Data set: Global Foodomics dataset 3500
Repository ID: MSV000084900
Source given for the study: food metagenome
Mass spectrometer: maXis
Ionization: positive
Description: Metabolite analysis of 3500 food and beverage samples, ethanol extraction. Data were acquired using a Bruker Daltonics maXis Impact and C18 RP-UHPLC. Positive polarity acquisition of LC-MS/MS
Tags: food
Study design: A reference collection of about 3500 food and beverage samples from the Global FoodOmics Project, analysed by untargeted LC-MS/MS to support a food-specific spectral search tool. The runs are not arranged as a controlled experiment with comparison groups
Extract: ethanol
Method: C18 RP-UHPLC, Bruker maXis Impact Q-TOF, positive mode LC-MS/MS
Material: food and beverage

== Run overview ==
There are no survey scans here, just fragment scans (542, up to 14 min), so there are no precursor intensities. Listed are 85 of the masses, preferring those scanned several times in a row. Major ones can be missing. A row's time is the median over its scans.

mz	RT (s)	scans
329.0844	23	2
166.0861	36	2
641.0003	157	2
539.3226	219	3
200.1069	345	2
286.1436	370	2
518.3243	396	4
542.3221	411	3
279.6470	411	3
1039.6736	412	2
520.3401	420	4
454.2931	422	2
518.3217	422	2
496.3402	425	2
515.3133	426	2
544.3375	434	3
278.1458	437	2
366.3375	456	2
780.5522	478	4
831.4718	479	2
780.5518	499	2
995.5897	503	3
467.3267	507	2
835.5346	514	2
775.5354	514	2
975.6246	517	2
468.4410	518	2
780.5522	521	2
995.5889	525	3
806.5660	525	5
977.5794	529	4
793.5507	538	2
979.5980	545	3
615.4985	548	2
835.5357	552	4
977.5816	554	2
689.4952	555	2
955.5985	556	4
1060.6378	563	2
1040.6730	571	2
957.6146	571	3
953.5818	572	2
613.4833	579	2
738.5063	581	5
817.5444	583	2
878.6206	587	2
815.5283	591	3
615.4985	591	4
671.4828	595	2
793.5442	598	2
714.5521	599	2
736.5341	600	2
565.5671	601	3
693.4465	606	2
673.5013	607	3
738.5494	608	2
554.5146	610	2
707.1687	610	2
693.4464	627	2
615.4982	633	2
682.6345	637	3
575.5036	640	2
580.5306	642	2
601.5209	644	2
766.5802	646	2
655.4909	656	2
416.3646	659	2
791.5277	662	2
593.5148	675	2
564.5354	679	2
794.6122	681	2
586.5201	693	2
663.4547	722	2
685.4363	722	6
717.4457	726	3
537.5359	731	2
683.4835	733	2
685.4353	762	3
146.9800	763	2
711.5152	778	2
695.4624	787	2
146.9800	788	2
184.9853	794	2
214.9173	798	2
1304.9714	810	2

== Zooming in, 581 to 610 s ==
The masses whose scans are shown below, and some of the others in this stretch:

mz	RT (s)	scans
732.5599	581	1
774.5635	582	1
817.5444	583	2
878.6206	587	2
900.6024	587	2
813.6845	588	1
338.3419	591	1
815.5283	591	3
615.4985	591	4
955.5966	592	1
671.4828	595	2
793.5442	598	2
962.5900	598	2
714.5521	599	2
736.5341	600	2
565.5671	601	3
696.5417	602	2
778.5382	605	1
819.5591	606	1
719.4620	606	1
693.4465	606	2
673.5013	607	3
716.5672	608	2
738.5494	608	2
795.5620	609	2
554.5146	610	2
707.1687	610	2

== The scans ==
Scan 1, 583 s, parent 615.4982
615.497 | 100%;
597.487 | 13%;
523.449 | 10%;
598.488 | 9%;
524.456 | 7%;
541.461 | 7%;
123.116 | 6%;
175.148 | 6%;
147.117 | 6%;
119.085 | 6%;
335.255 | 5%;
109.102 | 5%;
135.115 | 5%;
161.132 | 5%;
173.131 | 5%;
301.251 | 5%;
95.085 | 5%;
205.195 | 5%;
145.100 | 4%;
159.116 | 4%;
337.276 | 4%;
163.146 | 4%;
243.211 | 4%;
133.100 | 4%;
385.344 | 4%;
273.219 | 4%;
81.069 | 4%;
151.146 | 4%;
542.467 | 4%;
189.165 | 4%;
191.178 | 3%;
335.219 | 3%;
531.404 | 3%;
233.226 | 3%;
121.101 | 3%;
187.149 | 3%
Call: Ion C39H67O5+, likely [M+H]+ of C39H66O5; structure open.
Fragment ions:
81.069 C6H9+
95.085 C7H11+
109.102 C8H13+
119.085 C9H11+
121.101 C9H13+
123.116 C9H15+
147.117 C11H15+
161.132 C12H17+
173.131 C13H17+
175.148 C13H19+
205.195 C15H25+
233.226 C17H29+
243.211 C18H27+
301.251 C21H33O+
385.344 C27H45O+
523.449 C36H59O2+
531.404 C33H55O5+
541.461 C36H61O3+
542.467 C36H62O3+•
597.487 C39H65O4+
615.497 precursor

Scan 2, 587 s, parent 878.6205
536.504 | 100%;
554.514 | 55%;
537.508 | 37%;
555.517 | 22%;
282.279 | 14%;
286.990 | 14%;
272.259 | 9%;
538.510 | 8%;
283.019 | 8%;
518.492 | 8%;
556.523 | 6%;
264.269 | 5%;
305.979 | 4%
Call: A weak lead: Hex2Cer 34:1;O3, C46H87NO14, [M+H]+.
Fragment ions:
264.269 C18H34N+
272.259 C16H34NO2+
282.279 C18H36NO+
286.990 C9H5NO10+•
518.492 C34H64NO2+
536.504 C34H66NO3+
554.514 C34H68NO4+

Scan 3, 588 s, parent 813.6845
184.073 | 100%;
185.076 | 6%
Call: Lipid: SM 42:2;O2 (C47H93N2O6P, [M+H]+). Sum composition; the individual chains are not resolved.
Fragment ions:
184.073 C5H15NO4P+

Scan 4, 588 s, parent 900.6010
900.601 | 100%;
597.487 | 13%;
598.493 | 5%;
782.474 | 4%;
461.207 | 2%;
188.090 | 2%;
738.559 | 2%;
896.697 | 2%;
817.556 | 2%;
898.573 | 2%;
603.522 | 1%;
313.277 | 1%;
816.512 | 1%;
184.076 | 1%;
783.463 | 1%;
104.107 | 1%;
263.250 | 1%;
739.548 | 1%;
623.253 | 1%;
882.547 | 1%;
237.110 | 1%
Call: Appears at about the same time as scan 2, and the two masses fit one molecule, C46H87NO14, as [M+H]+ there and [M+Na]+ here. A weak lead: Hex2Cer 34:1;O3, C46H87NO14, [M+Na]+. Another ion of the same compound would help confirm this.
Fragment ions:
104.107 C5H14NO+
184.076 C12H10NO+
188.090 C6H15NNaO4+
237.110 C11H18NaO4+
313.277 C22H35N+•
597.487 C37H66NaO4+
603.522 C38H69NO4+•
817.556 C43H79NO13+•
900.601 precursor

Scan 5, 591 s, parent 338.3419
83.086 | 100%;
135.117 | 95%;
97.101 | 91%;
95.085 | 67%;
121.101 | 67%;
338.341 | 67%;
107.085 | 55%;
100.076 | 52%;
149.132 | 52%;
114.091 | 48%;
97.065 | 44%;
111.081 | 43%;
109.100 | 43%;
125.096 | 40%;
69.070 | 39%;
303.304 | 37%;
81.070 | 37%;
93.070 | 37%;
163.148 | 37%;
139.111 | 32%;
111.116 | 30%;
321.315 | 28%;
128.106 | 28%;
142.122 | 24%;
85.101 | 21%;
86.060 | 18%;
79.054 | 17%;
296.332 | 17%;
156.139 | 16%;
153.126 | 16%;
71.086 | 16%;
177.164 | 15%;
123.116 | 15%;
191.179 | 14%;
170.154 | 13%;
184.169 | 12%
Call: Ion C22H44NO+, likely [M+H]+ of C22H43NO; structure open. Likely class: Fatty Acyls.
Fragment ions:
69.070 C5H9+
71.086 C5H11+
79.054 C6H7+
81.070 C6H9+
83.086 C6H11+
85.101 C6H13+
86.060 C4H8NO+
93.070 C7H9+
95.085 C7H11+
97.065 C6H9O+
97.101 C7H13+
100.076 C5H10NO+
107.085 C8H11+
109.100 C8H13+
111.081 C7H11O+
111.116 C8H15+
114.091 C6H12NO+
121.101 C9H13+
123.116 C9H15+
125.096 C8H13O+
128.106 C7H14NO+
135.117 C10H15+
139.111 C9H15O+
142.122 C8H16NO+
149.132 C11H17+
156.139 C9H18NO+
163.148 C12H19+
170.154 C10H20NO+
177.164 C13H21+
184.169 C11H22NO+
303.304 C22H39+
321.315 C22H41O+
338.341 precursor

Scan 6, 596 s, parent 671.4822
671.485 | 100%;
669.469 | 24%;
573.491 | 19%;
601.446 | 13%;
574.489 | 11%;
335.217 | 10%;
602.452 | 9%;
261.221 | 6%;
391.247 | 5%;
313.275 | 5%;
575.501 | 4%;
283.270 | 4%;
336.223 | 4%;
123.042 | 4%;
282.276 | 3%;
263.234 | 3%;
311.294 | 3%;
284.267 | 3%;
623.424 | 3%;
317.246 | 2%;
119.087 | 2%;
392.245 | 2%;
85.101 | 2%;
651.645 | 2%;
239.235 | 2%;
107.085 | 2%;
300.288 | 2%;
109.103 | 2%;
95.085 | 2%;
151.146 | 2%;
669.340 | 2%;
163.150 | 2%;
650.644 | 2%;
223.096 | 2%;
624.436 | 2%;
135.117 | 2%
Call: Ion formula probably C39H68NaO7+. A better scan would help confirm this.

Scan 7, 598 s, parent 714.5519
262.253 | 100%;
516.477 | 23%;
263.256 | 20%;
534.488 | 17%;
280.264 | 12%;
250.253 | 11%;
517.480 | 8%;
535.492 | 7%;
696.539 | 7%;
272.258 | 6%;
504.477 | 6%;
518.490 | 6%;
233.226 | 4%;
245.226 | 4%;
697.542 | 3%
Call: A weak lead: HexCer 34:2;O3, C40H75NO9, [M+H]+.
Fragment ions:
250.253 C17H32N+
262.253 C18H32N+
272.258 C16H34NO2+
280.264 C18H34NO+
504.477 C33H62NO2+
516.477 C34H62NO2+
518.490 C34H64NO2+
534.488 C34H64NO3+
696.539 C40H74NO8+

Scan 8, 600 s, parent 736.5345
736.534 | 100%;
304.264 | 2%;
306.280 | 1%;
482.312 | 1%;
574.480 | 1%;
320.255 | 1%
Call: Appears at about the same time as scan 7, and together they fit one molecule, C40H75NO9, as [M+H]+ there and [M+Na]+ here. That would make the ion C40H75NNaO9+.
Fragment ions:
304.264 C20H34NO+
306.280 C20H36NO+
320.255 C18H35NNaO2+
482.312 C26H44NO7+
574.480 C34H65NNaO4+
736.534 precursor

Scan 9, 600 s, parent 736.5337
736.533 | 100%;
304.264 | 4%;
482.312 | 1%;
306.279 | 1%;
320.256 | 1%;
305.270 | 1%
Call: Comes out with scan 7, and the two masses fit one molecule, C40H75NO9, as [M+H]+ there and [M+Na]+ here. So this ion is probably C40H75NNaO9+.
Fragment ions:
304.264 C20H34NO+
306.279 C20H36NO+
320.256 C18H35NNaO2+
482.312 C26H44NO7+
736.533 precursor

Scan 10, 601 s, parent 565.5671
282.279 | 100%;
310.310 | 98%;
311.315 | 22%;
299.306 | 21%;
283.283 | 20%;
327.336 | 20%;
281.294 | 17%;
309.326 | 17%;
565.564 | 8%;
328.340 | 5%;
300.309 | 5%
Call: [M+H]+ of C36H72N2O2; a weak lead is N-[2-(hexadecanoylamino)ethyl]octadecanamide, CCCCCCCCCCCCCCCCCC(=O)NCCNC(=O)CCCCCCCCCCCCCCC or something close to it. Likely class: Fatty Acyls.
Structure candidates for C36H72N2O2 [M+H]+, most likely first:
N-[2-(hexadecanoylamino)ethyl]octadecanamide, CCCCCCCCCCCCCCCCCC(=O)NCCNC(=O)CCCCCCCCCCCCCCC 0.43
none of these 0.57
Fragment ions:
281.294 C18H37N2+
282.279 C18H36NO+
299.306 C18H39N2O+
309.326 C20H41N2+
310.310 C20H40NO+
327.336 C20H43N2O+
565.564 precursor

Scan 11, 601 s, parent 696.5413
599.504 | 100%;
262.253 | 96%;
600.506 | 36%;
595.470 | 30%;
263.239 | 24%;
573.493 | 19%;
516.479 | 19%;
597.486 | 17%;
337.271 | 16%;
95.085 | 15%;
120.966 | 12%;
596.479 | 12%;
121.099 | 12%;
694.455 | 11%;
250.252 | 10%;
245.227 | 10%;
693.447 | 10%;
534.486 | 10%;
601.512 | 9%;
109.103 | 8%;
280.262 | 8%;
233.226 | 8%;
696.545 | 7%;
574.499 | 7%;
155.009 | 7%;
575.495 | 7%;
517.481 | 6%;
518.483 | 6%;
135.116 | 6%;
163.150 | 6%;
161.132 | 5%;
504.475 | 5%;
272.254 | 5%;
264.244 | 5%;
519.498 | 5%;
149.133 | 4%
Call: A weak lead: HexCer 34:3;O2, C40H73NO8, [M+H]+.
Fragment ions:
95.085 C7H11+
135.116 C10H15+
149.133 C11H17+
161.132 C12H17+
233.226 C17H29+
250.252 C17H32N+
262.253 C18H32N+
280.262 C18H34NO+
504.475 C33H62NO2+
516.479 C34H62NO2+
534.486 C34H64NO3+
595.470 C39H63O4+
596.479 C39H64O4+•
597.486 C39H65O4+
599.504 C39H67O4+
696.545 precursor

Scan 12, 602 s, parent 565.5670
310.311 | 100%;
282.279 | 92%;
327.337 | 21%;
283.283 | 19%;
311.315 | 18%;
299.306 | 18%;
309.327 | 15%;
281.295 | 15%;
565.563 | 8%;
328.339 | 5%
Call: [M+H]+ of C36H72N2O2; a weak lead is N-[2-(hexadecanoylamino)ethyl]octadecanamide, CCCCCCCCCCCCCCCCCC(=O)NCCNC(=O)CCCCCCCCCCCCCCC or something close to it. Likely class: Fatty Acyls.
Structure candidates for C36H72N2O2 [M+H]+, most likely first:
N-[2-(hexadecanoylamino)ethyl]octadecanamide, CCCCCCCCCCCCCCCCCC(=O)NCCNC(=O)CCCCCCCCCCCCCCC 0.43
none of these 0.57
Fragment ions:
281.295 C18H37N2+
282.279 C18H36NO+
299.306 C18H39N2O+
309.327 C20H41N2+
310.311 C20H40NO+
327.337 C20H43N2O+
565.563 precursor

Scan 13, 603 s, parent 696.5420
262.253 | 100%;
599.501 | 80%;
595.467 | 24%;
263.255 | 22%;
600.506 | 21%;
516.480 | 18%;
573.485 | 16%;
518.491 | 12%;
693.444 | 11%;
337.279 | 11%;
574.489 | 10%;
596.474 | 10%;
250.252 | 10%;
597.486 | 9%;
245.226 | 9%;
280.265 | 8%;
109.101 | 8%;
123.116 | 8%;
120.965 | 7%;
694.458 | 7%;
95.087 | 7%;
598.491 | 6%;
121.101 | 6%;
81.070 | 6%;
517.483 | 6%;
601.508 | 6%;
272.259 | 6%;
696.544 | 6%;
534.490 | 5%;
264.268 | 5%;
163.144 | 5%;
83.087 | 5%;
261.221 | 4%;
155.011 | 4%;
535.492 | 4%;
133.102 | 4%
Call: A weak lead: HexCer 34:3;O2, C40H73NO8, [M+H]+.
Fragment ions:
81.070 C6H9+
109.101 C8H13+
121.101 C9H13+
123.116 C9H15+
245.226 C18H29+
250.252 C17H32N+
261.221 C18H29O+
262.253 C18H32N+
264.268 C18H34N+
272.259 C16H34NO2+
518.491 C34H64NO2+
573.485 C37H65O4+
597.486 C39H65O4+
599.501 C39H67O4+
696.544 precursor

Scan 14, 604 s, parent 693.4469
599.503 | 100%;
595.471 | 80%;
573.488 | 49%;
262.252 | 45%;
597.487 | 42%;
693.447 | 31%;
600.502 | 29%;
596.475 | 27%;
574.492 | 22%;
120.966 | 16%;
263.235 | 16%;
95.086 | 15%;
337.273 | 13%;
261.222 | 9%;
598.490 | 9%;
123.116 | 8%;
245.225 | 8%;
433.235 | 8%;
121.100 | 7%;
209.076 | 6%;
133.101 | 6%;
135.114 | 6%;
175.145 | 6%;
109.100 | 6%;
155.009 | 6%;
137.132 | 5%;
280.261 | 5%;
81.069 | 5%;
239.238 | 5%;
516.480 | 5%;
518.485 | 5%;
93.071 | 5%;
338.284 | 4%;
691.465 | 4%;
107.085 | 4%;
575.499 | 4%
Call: Ion formula probably C37H67NaO8P+.

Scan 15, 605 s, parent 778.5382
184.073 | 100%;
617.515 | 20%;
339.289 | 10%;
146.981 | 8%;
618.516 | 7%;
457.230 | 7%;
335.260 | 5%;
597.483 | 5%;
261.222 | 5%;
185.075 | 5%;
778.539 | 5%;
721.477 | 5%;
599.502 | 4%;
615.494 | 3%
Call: Ion C44H77NO8P+, likely [M+H]+ of C44H76NO8P; structure open. Likely class: Glycerophospholipids.
Fragment ions:
184.073 C5H15NO4P+
261.222 C18H29O+
339.289 C21H39O3+
597.483 C32H70O7P+
617.515 C39H69O5+
721.477 C41H70O8P+
778.539 precursor

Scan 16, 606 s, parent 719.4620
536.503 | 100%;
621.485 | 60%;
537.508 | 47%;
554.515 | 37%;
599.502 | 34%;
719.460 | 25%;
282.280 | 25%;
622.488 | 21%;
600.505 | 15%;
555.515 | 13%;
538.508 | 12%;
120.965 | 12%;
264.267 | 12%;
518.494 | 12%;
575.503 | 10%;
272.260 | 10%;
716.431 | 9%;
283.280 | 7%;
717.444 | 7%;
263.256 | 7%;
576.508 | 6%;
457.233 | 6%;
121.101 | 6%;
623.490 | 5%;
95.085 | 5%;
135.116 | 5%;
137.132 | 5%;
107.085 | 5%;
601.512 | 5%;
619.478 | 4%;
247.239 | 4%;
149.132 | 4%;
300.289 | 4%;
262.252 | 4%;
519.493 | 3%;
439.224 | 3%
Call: The ion is C39H69NaO8P+. Another ion of the same compound would help confirm this.

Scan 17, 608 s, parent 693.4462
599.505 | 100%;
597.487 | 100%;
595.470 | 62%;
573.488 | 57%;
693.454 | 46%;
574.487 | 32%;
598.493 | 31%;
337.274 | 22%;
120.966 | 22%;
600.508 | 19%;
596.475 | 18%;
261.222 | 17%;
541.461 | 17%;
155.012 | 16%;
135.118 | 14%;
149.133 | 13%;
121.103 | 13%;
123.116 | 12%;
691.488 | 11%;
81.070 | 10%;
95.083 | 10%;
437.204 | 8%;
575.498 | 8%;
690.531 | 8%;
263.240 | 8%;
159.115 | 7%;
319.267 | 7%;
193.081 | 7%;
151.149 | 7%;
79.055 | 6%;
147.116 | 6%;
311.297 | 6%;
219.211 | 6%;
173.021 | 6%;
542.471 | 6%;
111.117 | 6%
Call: Ion formula probably C37H67NaO8P+.
Fragment ions:
81.070 C6H9+
111.117 C8H15+
123.116 C9H15+
135.118 C10H15+
147.116 C11H15+
149.133 C11H17+
151.149 C11H19+
219.211 C16H27+
261.222 C18H29O+
337.274 C21H37O3+
437.204 C21H35NaO6P+
541.461 C36H61O3+
595.470 C37H64NaO4+
597.487 C37H66NaO4+
598.493 C37H67NaO4+•
693.454 precursor

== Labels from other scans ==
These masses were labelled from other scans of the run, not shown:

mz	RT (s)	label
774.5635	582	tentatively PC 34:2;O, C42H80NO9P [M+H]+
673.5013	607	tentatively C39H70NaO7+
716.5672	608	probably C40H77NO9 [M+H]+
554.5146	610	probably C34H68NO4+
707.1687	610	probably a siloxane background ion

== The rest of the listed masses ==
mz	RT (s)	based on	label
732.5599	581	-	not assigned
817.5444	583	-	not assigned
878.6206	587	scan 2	tentatively Hex2Cer 34:1;O3, C46H87NO14 [M+H]+
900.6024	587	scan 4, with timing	probably [M+Na]+ of the molecule that gives 878.6206 (tentatively Hex2Cer 34:1;O3)
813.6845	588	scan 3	SM 42:2;O2, C47H93N2O6P [M+H]+
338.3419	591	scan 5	probably C22H43NO [M+H]+
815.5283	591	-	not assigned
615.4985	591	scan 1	probably C39H66O5 [M+H]+
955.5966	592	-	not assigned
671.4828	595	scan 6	tentatively C39H68NaO7+
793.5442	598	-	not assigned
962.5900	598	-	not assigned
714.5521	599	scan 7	tentatively HexCer 34:2;O3, C40H75NO9 [M+H]+
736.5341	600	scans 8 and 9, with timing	probably [M+Na]+ of the molecule that gives 714.5521 (tentatively HexCer 34:2;O3)
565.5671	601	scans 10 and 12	tentatively N-[2-(hexadecanoylamino)ethyl]octadecanamide or an isomer, C36H72N2O2 [M+H]+, usually a lab contaminant
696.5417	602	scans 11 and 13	tentatively HexCer 34:3;O2, C40H73NO8 [M+H]+
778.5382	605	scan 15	probably C44H76NO8P [M+H]+
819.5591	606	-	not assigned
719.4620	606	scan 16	probably C39H69NaO8P+
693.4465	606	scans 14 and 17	tentatively C37H67NaO8P+
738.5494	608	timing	probably [M+Na]+ of the molecule that gives 716.5672 (C40H77NO9)
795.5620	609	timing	probably [M+NH4]+ of the molecule that gives 778.5382 (C44H76NO8P)

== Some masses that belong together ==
- At 587 s, 2 masses probably come from one molecule, tentatively Hex2Cer 34:1;O3 (C46H87NO14): 878.6206 [M+H]+ and 900.6024 [M+Na]+.
- At 599 s, 2 masses probably come from one molecule, tentatively HexCer 34:2;O3 (C40H75NO9): 714.5521 [M+H]+ and 736.5341 [M+Na]+.
- At 605 s, 2 masses probably come from one molecule, C44H76NO8P: 778.5382 [M+H]+ and 795.5620 [M+NH4]+.
- At 608 s, 2 masses probably come from one molecule, C40H77NO9: 716.5672 [M+H]+ and 738.5494 [M+Na]+.